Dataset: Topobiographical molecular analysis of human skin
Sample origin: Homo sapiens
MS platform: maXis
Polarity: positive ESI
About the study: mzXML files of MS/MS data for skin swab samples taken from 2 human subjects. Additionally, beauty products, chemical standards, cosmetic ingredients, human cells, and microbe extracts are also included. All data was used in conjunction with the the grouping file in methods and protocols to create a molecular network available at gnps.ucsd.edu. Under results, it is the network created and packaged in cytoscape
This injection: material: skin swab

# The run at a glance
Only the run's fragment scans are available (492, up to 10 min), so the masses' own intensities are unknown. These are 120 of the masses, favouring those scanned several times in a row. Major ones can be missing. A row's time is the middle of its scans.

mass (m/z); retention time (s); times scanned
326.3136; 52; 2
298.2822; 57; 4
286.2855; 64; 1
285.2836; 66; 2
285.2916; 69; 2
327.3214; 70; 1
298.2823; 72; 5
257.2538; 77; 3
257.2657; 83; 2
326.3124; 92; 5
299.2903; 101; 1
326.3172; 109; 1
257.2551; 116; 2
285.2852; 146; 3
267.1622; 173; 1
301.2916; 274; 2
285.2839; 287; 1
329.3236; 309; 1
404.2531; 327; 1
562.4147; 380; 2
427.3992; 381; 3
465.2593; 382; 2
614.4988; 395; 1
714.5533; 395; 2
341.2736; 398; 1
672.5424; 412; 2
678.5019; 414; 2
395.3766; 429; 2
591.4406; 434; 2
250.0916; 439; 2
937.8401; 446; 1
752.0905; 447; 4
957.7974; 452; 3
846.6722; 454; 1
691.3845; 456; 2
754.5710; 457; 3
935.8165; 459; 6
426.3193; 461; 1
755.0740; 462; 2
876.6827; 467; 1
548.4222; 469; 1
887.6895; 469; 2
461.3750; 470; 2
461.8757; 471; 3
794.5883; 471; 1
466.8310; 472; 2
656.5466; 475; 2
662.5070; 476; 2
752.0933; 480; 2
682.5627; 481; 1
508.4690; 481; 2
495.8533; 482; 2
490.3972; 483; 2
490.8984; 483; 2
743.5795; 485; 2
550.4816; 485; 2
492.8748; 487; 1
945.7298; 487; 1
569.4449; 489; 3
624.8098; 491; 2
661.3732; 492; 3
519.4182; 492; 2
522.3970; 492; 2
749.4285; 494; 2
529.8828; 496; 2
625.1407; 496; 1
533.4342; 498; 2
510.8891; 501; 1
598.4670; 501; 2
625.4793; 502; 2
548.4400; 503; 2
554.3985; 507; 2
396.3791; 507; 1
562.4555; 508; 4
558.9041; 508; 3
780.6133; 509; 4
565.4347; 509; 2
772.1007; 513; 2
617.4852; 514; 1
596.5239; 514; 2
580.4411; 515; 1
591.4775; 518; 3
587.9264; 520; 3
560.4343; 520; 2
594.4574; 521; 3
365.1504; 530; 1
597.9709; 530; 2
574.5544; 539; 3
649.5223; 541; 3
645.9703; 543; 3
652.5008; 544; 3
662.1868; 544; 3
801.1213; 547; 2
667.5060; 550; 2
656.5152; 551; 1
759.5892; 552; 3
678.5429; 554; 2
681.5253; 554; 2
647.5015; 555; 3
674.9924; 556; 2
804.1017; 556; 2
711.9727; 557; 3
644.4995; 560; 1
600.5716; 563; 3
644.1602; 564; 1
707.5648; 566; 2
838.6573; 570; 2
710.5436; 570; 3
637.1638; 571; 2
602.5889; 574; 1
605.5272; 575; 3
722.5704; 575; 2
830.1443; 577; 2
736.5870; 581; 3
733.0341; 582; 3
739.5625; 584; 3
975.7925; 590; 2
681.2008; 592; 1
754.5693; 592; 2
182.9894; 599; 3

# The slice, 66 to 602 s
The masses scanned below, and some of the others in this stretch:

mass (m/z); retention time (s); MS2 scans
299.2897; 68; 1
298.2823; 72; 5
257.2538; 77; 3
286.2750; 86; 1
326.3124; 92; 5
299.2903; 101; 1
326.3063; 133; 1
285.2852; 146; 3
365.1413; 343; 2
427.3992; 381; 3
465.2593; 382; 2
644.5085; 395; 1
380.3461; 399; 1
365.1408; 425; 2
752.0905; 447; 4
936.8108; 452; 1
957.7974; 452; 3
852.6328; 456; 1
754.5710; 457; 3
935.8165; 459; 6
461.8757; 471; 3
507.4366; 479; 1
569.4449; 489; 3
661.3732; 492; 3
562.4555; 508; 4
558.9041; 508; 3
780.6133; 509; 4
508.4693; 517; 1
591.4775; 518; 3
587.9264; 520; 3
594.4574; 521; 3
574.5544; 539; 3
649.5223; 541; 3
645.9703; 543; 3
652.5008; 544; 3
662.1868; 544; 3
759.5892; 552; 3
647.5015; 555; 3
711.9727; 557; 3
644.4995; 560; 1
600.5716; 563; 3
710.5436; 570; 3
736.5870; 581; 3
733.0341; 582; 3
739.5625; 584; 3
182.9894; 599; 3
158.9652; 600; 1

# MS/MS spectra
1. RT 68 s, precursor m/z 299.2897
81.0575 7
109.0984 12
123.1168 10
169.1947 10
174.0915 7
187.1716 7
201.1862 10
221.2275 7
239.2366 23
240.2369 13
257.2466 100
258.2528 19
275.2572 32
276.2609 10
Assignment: Tentative composition C19H39O2+. (p = 0.75).
Structure candidates for C19H38O2 [M+H]+, most likely first:
  0.19 Isopropyl palmitate, CCCCCCCCCCCCCCCC(=O)OC(C)C
  0.04 Methyl stearate, CCCCCCCCCCCCCCCCCC(=O)OC
  0.77 not listed

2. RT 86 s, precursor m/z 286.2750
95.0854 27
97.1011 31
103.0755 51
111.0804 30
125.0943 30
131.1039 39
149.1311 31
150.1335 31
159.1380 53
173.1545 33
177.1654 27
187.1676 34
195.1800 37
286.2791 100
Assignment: Peaks explained: 187.1676 C11H23O2+, 159.1380 C9H19O2+, 103.0755 C5H11O2+, 97.1011 C7H13+. Tentative composition C17H36NO2+. (p = 0.81)

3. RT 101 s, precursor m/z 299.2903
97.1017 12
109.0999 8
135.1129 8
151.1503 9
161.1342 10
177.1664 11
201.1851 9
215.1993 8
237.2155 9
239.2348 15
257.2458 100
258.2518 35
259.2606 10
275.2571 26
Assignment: Tentative composition C19H39O2+. (p = 0.75).
Structure candidates for C19H38O2 [M+H]+, most likely first:
  0.18 Isopropyl palmitate, CCCCCCCCCCCCCCCC(=O)OC(C)C
  0.04 Methyl stearate, CCCCCCCCCCCCCCCCCC(=O)OC
  0.78 not listed

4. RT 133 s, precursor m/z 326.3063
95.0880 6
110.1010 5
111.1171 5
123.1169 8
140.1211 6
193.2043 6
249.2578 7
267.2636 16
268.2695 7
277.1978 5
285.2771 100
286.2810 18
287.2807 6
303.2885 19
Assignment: Fragment formulas: 285.2771 C18H37O2+, 267.2636 C18H35O+, 249.2578 C18H33+, 123.1169 C9H15+, 111.1171 C8H15+. Tentative composition C20H40NO2+. (p = 0.69)

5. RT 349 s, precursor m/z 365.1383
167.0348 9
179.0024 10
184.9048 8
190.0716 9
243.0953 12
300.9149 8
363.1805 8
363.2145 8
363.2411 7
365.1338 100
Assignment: Tentative composition C20H22NaO5+. This ion alone may not settle the call.

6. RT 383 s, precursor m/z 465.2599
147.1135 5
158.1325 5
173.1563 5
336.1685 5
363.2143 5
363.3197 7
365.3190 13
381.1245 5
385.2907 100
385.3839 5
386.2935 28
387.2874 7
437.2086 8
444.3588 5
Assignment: Precursor loses HPO3 to 385.2907. Tentative composition C20H43NaO8P+. (p = 0.51).
Structure candidates for C20H43O8P [M+Na]+, most likely first:
  0.44 CCCCCCCCCCCCOCCOCCOCCOCCOP(=O)(O)O
  0.56 not listed

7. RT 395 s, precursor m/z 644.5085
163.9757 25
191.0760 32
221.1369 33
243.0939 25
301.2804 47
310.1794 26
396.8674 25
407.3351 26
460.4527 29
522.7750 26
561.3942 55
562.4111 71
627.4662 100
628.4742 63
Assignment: Tentative composition C34H71NNaO8+. This ion alone may not settle the call.

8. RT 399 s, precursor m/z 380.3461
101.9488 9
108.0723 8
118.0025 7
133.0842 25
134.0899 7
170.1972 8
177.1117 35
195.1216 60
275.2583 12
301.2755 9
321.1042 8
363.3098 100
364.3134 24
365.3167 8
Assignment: Tentative composition C22H47NNaO2+. This ion alone may not settle the call.

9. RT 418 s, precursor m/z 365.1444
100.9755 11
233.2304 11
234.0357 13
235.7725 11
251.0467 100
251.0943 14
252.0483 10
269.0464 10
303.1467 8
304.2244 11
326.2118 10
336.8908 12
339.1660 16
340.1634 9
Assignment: Tentative composition C19H22N2NaO4+. This ion alone may not settle the call. (p = 0.77)

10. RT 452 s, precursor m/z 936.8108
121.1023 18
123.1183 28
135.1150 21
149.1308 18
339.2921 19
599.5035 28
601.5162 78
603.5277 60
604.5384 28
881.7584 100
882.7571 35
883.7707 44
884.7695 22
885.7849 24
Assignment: Fragments: 881.7584 C57H101O6+, 601.5162 C39H69O4+. Tentative composition C60H106NO6+. (p = 0.75) Class: Glycerolipids.

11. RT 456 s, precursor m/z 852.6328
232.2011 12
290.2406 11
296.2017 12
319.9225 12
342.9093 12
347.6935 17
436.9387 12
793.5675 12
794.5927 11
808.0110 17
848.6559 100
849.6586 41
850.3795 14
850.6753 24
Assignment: Tentative composition C50H87NNaO8+. This ion alone may not settle the call.

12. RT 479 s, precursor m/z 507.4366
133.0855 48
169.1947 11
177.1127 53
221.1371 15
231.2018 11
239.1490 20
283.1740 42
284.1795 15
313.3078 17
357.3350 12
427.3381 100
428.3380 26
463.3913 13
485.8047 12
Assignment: Tentative composition C27H59N2O6+. This ion alone may not settle the call.

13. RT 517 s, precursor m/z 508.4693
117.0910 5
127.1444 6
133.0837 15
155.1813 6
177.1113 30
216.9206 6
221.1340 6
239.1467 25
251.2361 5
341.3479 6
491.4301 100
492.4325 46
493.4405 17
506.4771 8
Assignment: Tentative composition C32H62NO3+. This scan alone may not settle the call.

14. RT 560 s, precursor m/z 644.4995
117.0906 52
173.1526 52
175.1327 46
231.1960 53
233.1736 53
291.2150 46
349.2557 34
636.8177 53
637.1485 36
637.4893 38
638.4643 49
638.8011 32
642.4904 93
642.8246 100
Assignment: Assigned ions: 349.2557 C18H37O6+, 291.2150 C15H31O5+, 233.1736 C12H25O4+, 231.1960 C13H27O3+, 175.1327 C9H19O3+, 117.0906 C6H13O2+. Tentative composition C32H70NO11+.

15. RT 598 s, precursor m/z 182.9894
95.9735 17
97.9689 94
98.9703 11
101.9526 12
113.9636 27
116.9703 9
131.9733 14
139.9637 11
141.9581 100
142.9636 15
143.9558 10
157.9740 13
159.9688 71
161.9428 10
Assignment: Reads as inorganic or metal-containing ion. (p = 0.80)

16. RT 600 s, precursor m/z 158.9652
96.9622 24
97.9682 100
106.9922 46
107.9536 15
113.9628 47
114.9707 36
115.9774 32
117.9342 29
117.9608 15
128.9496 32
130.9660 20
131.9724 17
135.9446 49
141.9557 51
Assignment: Reads as salt cluster ion. (p = 0.80)

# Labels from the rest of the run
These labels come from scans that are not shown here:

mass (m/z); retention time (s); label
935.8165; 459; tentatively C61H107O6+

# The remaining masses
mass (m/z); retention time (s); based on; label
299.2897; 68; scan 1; tentatively C19H39O2+
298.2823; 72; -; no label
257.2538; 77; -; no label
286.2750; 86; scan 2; tentatively C17H36NO2+
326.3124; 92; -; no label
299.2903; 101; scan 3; tentatively C19H39O2+
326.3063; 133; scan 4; tentatively C20H40NO2+
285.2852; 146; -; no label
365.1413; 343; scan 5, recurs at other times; tentatively C20H22NaO5+ (perhaps background, or a peak's tail)
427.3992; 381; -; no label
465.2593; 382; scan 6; tentatively C20H43NaO8P+
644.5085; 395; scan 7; tentatively C34H71NNaO8+
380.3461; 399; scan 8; tentatively C22H47NNaO2+
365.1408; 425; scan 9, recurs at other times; tentatively C19H22N2NaO4+ (perhaps background, or a peak's tail)
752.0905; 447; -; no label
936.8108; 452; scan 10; tentatively C60H106NO6+
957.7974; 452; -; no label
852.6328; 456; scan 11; tentatively C50H87NNaO8+
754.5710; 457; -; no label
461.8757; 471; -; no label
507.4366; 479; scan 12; tentatively C27H59N2O6+
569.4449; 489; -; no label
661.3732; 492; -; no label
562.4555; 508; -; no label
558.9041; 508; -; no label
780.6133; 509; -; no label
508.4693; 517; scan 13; tentatively C32H62NO3+
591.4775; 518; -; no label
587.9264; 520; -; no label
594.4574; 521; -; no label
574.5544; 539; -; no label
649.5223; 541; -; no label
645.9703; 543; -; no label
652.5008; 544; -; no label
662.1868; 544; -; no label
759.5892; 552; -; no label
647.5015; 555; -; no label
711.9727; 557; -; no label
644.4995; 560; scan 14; tentatively C32H70NO11+
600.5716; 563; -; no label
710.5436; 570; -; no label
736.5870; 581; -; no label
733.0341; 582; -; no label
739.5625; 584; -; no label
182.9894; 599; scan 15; probably an inorganic or metal-containing ion
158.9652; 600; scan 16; probably a salt cluster ion